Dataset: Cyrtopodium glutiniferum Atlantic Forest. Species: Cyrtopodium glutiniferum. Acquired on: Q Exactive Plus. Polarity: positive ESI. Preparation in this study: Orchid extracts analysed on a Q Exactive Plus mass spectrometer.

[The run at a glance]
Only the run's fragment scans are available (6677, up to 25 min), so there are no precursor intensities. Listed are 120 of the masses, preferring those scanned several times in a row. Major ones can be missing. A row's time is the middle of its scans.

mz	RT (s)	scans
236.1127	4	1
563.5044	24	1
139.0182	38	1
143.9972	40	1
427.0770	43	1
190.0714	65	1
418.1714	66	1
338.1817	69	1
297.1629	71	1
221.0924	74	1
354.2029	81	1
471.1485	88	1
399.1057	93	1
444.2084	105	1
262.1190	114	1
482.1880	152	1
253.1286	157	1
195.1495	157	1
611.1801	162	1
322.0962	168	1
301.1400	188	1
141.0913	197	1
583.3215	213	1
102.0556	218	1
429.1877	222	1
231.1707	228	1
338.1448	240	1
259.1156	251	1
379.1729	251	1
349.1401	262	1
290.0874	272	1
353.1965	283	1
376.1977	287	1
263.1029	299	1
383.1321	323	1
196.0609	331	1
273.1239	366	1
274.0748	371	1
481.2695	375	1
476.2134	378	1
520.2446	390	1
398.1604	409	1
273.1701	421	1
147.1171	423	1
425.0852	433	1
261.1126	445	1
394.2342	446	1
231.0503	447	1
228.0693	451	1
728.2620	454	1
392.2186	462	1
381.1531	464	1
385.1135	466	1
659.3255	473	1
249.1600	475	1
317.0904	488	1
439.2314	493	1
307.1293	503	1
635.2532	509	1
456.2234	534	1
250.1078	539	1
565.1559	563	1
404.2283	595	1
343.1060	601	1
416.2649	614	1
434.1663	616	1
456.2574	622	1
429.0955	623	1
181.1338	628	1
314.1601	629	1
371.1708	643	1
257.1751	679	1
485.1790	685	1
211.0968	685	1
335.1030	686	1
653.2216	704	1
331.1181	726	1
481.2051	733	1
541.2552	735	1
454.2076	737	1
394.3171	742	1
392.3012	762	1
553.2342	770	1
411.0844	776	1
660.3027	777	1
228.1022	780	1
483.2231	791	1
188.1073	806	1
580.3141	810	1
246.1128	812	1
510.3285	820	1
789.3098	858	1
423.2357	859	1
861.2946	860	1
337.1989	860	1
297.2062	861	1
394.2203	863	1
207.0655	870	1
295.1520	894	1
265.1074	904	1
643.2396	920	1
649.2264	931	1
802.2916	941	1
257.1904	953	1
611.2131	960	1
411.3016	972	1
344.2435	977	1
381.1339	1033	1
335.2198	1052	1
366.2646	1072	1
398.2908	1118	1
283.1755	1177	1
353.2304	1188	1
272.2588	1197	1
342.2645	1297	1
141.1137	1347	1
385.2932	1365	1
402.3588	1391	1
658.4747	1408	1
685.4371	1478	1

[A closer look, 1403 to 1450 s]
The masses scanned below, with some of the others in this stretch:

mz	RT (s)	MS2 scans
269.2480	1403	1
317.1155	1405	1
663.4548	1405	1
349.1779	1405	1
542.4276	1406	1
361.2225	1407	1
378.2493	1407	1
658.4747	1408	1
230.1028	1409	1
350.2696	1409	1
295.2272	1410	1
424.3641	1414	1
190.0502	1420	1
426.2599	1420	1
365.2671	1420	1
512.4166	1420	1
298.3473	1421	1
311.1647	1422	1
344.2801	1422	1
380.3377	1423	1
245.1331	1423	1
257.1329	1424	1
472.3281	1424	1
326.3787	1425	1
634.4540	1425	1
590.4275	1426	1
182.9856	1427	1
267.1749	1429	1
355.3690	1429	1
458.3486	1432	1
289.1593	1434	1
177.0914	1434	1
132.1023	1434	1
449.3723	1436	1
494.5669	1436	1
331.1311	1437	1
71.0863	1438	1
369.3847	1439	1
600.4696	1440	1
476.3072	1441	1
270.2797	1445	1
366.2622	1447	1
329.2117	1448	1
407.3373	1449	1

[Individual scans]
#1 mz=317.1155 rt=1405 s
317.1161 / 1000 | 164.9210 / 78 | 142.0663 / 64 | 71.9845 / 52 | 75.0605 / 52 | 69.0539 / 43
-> Tentative composition C16H22KO4+. Another ion of the same compound would help confirm this.

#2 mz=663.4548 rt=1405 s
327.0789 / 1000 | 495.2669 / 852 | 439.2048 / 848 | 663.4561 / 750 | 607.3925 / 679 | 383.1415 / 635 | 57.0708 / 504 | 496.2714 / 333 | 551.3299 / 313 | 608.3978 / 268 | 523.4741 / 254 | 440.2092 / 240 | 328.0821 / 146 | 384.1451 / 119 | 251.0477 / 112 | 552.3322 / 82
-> Likely Tris(2,4-di-tert-butylphenyl)phosphate, CC(C)(C)c1ccc(OP(=O)(Oc2ccc(C(C)(C)C)cc2C(C)(C)C)Oc2ccc(C(C)(C)C)cc2C(C)(C)C)c(C(C)(C)C)c1 or a close isomer (C42H63O4P, [M+H]+).
Ranked candidates for C42H63O4P [M+H]+:
  Tris(2,4-di-tert-butylphenyl)phosphate, CC(C)(C)c1ccc(OP(=O)(Oc2ccc(C(C)(C)C)cc2C(C)(C)C)Oc2ccc(C(C)(C)C)cc2C(C)(C)C)c(C(C)(C)C)c1 0.30
  tris(3,5-ditert-butylphenyl) phosphate, CC(C)(C)c1cc(OP(=O)(Oc2cc(C(C)(C)C)cc(C(C)(C)C)c2)Oc2cc(C(C)(C)C)cc(C(C)(C)C)c2)cc(C(C)(C)C)c1 0.05
  tris[2-(2,4,4-trimethylpentan-2-yl)phenyl] phosphate, CC(C)(C)CC(C)(C)c1ccccc1OP(=O)(Oc1ccccc1C(C)(C)CC(C)(C)C)Oc1ccccc1C(C)(C)CC(C)(C)C 0.05
  other 0.60
Fragment ions:
  57.0708 C4H9+
  251.0477 C12H12O4P+
  327.0789 C18H16O4P+
  439.2048 C26H32O4P+
  551.3299 C34H48O4P+
  607.3925 C38H56O4P+ (C4H8 lost)
  663.4561 C42H64O4P+ precursor

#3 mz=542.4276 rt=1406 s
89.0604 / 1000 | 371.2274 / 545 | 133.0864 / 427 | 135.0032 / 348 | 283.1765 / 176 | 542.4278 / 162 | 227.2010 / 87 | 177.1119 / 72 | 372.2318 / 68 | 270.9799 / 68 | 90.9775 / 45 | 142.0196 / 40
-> Tentatively CCCCCCCCCCCOCCOCCOCCOCCOCCOCCOCCOCCO or a related isomer (C27H56O9, [M+NH4]+). A better scan would help confirm this.
Fragment ions:
  89.0604 C4H9O2+
  133.0864 C6H13O3+
  227.2010 C14H27O2+
  283.1765 C12H27O7+
  542.4278 C27H60NO9+ precursor

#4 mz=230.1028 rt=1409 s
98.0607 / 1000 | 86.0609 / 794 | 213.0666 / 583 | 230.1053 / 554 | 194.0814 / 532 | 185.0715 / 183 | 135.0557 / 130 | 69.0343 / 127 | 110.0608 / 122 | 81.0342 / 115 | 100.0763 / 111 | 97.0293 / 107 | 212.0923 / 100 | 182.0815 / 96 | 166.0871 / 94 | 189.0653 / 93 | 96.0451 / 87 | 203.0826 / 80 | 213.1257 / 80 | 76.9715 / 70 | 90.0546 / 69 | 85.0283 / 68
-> Mass differences fit H2O to 212.0923, 2 H2O to 194.0814, C5H8O4 to 98.0607. Low-mass fragments fit 166.0871 C9H12NO2+, 135.0557 C7H7N2O+, 110.0608 C6H8NO+, 100.0763 C5H10NO+, 98.0607 C5H8NO+, 97.0293 C5H5O2+, 96.0451 C5H6NO+, 86.0609 C4H8NO+, 81.0342 C5H5O+, 69.0343 C4H5O+.

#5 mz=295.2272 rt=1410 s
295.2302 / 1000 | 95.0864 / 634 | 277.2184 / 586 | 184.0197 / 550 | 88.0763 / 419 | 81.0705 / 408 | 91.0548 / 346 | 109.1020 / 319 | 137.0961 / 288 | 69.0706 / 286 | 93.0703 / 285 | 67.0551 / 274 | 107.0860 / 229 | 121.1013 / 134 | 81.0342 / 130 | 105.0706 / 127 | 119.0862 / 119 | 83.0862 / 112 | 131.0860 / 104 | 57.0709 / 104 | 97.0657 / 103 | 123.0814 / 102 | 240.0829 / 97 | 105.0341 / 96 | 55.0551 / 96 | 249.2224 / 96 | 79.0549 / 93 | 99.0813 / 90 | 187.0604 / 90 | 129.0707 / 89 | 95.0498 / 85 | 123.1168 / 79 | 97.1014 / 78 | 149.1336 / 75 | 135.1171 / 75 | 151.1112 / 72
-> Mass differences fit H2O to 277.2184, CH2O2 to 249.2224. Low-mass fragments fit 149.1336 C11H17+, 135.1171 C10H15+, 123.0814 C8H11O+, 119.0862 C9H11+, 109.1020 C8H13+, 107.0860 C8H11+, 105.0706 C8H9+, 99.0813 C6H11O+, 97.1014 C7H13+, 97.0657 C6H9O+, 95.0864 C7H11+, 95.0498 C6H7O+, 93.0703 C7H9+, 91.0548 C7H7+, 88.0763 C4H10NO+, 83.0862 C6H11+, 81.0705 C6H9+, 81.0342 C5H5O+, 79.0549 C6H7+, 69.0706 C5H9+, 67.0551 C5H7+.

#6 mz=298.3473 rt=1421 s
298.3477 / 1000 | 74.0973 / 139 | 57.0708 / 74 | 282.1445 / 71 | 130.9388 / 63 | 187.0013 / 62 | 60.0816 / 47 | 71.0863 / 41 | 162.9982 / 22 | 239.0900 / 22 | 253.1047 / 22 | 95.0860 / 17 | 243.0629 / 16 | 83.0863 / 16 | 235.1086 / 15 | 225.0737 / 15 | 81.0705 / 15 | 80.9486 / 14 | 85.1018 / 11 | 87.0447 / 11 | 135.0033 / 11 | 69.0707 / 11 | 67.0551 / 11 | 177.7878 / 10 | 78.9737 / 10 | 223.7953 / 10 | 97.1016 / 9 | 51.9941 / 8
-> Composition C20H44N+; not identified further.

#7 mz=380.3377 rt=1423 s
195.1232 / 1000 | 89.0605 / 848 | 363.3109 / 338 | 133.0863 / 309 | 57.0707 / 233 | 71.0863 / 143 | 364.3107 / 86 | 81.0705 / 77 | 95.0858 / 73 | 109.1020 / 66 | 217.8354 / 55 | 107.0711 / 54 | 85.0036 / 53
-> Likely 3,6,9,12-Tetraoxatetracosan-1-ol, CCCCCCCCCCCCOCCOCCOCCOCCO or a close isomer (C20H42O5, [M+NH4]+). Likely class: Organooxygen compounds.
Fragment ions:
  57.0707 C4H9+
  71.0863 C5H11+
  81.0705 C6H9+
  95.0858 C7H11+
  107.0711 C4H11O3+
  109.1020 C8H13+
  195.1232 C8H19O5+

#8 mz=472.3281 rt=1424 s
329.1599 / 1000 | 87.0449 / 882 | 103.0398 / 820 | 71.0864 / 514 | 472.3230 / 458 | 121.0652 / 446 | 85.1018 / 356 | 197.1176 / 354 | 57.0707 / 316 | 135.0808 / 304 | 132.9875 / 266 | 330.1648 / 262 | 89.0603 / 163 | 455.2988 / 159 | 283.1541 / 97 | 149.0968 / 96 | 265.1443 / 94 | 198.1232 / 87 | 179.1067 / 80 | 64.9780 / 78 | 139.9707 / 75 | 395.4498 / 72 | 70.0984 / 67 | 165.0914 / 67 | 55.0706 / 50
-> Ion C25H46NO7+, likely [M+NH4]+ of C25H42O7; structure open.
Ranked candidates for C25H42O7 [M+NH4]+:
  CCCCCCCCCc1ccc(OCCOCCOCCOCCOCC(=O)O)cc1 0.11
  other 0.89
Fragment ions:
  57.0707 C4H9+
  71.0864 C5H11+
  85.1018 C6H13+
  87.0449 C4H7O2+
  103.0398 C4H7O3+
  121.0652 C8H9O+
  135.0808 C9H11O+
  149.0968 C10H13O+
  165.0914 C10H13O2+
  179.1067 C11H15O2+
  197.1176 C11H17O3+

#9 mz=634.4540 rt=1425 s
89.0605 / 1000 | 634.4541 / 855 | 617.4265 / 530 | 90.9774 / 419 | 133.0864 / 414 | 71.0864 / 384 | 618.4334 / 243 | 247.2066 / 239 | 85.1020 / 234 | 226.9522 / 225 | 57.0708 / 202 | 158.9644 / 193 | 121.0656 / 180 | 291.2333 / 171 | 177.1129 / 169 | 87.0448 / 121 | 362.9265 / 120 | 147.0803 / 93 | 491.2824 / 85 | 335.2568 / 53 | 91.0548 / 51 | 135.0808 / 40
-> [M+NH4]+ of C33H60O10; best candidate, uncertain: Nonoxynol-9, CCCCCCCCCc1ccc(OCCOCCOCCOCCOCCOCCOCCOCCOCCO)cc1.
Ranked candidates for C33H60O10 [M+NH4]+:
  Nonoxynol-9, CCCCCCCCCc1ccc(OCCOCCOCCOCCOCCOCCOCCOCCOCCO)cc1 0.58
  CCC(C)CC(C)(CC)c1ccc(OCCOCCOCCOCCOCCOCCOCCOCCOCCO)cc1 0.04
  other 0.38
Fragment ions:
  57.0708 C4H9+
  71.0864 C5H11+
  85.1020 C6H13+
  87.0448 C4H7O2+
  89.0605 C4H9O2+
  91.0548 C7H7+
  121.0656 C8H9O+
  133.0864 C6H13O3+
  135.0808 C9H11O+
  147.0803 C10H11O+
  177.1129 C8H17O4+
  247.2066 C17H27O+
  291.2333 C19H31O2+
  634.4541 C33H64NO10+ precursor

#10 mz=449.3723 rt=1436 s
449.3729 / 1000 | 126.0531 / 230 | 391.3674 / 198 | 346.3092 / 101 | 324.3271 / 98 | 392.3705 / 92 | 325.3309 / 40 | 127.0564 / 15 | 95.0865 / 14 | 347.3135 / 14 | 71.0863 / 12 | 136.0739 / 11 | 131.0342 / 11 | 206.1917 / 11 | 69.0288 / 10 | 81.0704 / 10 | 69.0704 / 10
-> Tentatively carboxymethyl-dimethyl-[3-(octadecanoylamino)propyl]azanium, CCCCCCCCCCCCCCCCCC(=O)NCCC[N+](C)(C)CC(=O)[O-] or a related isomer (C25H50N2O3, [M+Na]+).
Fragment ions:
  69.0704 C5H9+
  71.0863 C5H11+
  81.0704 C6H9+
  95.0865 C7H11+
  126.0531 C4H9NNaO2+
  136.0739 C6H11NNaO+
  206.1917 C14H24N+
  324.3271 C21H42NO+
  346.3092 C21H41NNaO+
  391.3674 C23H48N2NaO+ (C2H2O2 lost)
  449.3729 C25H50N2NaO3+ precursor

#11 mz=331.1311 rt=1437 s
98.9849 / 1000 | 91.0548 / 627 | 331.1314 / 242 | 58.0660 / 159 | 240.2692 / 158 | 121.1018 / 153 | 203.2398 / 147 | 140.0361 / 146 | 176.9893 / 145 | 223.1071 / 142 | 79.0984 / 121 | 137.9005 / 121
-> Tentatively 2-nonoxycarbonylbenzoic acid, CCCCCCCCCOC(=O)c1ccccc1C(=O)O or a related isomer (C17H24O4, [M+K]+). Likely class: Benzene and substituted derivatives. Another ion of the same compound would help confirm this.
Fragment ions:
  91.0548 C7H7+
  98.9849 C2H4KO2+
  121.1018 C9H13+
  331.1314 C17H24KO4+ precursor

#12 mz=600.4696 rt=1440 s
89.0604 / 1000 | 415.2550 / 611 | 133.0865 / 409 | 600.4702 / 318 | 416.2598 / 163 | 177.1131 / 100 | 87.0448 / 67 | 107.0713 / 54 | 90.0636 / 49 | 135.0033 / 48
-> Likely Polidocanol, CCCCCCCCCCCCOCCOCCOCCOCCOCCOCCOCCOCCOCCO or a close isomer (C30H62O10, [M+NH4]+).
Fragment ions:
  87.0448 C4H7O2+
  89.0604 C4H9O2+
  107.0713 C4H11O3+
  133.0865 C6H13O3+
  177.1131 C8H17O4+
  415.2550 C18H39O10+
  600.4702 C30H66NO10+ precursor

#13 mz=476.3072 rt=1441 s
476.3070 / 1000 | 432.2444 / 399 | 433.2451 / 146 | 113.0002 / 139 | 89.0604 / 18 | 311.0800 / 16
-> Ion C33H38N3+, likely [M+H]+ of C33H37N3; structure open.

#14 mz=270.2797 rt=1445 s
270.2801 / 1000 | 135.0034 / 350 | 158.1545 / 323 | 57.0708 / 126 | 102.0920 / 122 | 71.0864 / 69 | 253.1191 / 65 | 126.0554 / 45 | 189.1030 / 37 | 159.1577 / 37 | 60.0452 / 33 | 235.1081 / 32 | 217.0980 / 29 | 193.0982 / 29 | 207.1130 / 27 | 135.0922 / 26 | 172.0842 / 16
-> Ion C17H36NO+, likely [M+H]+ of C17H35NO; structure open.
Fragment ions:
  57.0708 C4H9+
  60.0452 C2H6NO+
  71.0864 C5H11+
  102.0920 C5H12NO+
  158.1545 C9H20NO+
  270.2801 C17H36NO+ precursor

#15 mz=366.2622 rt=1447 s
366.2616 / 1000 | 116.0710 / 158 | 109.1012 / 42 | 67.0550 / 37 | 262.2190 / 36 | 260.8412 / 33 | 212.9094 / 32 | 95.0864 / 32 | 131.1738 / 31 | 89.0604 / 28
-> Low-mass fragments fit 116.0710 C5H10NO2+, 95.0864 C7H11+, 89.0604 C4H9O2+, 67.0550 C5H7+.

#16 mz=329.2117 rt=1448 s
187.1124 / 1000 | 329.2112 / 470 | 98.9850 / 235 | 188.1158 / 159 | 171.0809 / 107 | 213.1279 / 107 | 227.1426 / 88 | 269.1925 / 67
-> Ion C21H29O3+, likely [M+H]+ of C21H28O3; structure open. A better scan would help confirm this.
Ranked candidates for C21H28O3 [M+H]+:
  methyl 7-oxodehydroabietate, COC(=O)C1(C)CCCC2(C)c3ccc(C(C)C)cc3C(=O)CC12 0.45
  COC(=O)C1(C)CCCC2(C)c3cc(O)c(C(C)C)cc3C=CC12 0.12
  C=C(C)c1cc(O)cc2c1CCC1C(C)(C(=O)OC)CCCC21C 0.05
  other 0.38
Fragment ions:
  171.0809 C12H11O+
  187.1124 C13H15O+
  213.1279 C15H17O+
  269.1925 C19H25O+ (C2H4O2 lost)
  329.2112 C21H29O3+ precursor

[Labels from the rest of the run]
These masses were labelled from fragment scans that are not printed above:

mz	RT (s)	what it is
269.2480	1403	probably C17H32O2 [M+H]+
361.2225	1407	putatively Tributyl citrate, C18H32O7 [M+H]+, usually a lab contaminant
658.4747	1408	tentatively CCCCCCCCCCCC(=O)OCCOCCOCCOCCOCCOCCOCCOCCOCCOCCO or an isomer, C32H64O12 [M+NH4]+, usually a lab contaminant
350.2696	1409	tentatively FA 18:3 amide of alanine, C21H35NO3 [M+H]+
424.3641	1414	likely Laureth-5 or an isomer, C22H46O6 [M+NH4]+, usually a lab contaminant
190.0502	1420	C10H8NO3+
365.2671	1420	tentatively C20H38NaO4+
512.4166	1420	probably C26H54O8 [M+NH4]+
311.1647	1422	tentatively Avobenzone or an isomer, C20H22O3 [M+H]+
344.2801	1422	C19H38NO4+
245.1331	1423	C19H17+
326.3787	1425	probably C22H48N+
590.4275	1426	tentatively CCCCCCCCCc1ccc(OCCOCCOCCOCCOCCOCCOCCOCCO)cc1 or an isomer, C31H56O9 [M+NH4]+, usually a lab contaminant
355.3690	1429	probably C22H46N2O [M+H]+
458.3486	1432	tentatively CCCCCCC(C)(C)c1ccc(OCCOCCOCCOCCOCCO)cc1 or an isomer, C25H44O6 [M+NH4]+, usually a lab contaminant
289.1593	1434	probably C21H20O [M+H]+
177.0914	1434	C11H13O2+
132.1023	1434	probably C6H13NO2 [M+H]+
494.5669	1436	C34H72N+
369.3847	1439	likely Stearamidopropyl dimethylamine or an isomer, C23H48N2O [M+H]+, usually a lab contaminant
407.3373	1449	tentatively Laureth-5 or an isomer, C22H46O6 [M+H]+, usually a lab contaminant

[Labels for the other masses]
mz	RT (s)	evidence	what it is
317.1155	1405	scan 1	tentatively C16H22KO4+
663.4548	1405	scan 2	likely Tris(2,4-di-tert-butylphenyl)phosphate or an isomer, C42H63O4P [M+H]+, usually a lab contaminant
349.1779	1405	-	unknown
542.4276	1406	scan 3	tentatively CCCCCCCCCCCOCCOCCOCCOCCOCCOCCOCCOCCO or an isomer, C27H56O9 [M+NH4]+, usually a lab contaminant
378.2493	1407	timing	probably [M+NH4]+ of the molecule that gives 361.2225 (putatively Tributyl citrate), usually a lab contaminant
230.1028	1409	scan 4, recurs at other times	unknown (perhaps background, or a peak's tail)
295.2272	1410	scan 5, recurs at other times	unknown (perhaps background, or a peak's tail)
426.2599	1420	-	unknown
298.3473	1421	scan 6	probably C20H44N+
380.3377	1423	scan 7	likely 3,6,9,12-Tetraoxatetracosan-1-ol or an isomer, C20H42O5 [M+NH4]+, usually a lab contaminant
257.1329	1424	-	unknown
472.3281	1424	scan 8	probably C25H42O7 [M+NH4]+
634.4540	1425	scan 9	tentatively Nonoxynol-9, C33H60O10 [M+NH4]+, usually a lab contaminant
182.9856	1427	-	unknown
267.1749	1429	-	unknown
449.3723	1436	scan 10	tentatively carboxymethyl-dimethyl-[3-(octadecanoylamino)propyl]azanium or an isomer, C25H50N2O3 [M+Na]+, usually a lab contaminant
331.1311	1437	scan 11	tentatively 2-nonoxycarbonylbenzoic acid or an isomer, C17H24O4 [M+K]+, usually a lab contaminant
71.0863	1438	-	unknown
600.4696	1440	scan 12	likely Polidocanol or an isomer, C30H62O10 [M+NH4]+, usually a lab contaminant
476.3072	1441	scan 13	probably C33H37N3 [M+H]+
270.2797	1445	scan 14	probably C17H35NO [M+H]+
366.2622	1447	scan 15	unknown
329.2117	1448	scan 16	probably C21H28O3 [M+H]+

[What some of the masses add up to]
- At 1407 s, 2 masses probably come from one molecule, putatively Tributyl citrate (C18H32O7), usually a lab contaminant: 361.2225 [M+H]+ and 378.2493 [M+NH4]+.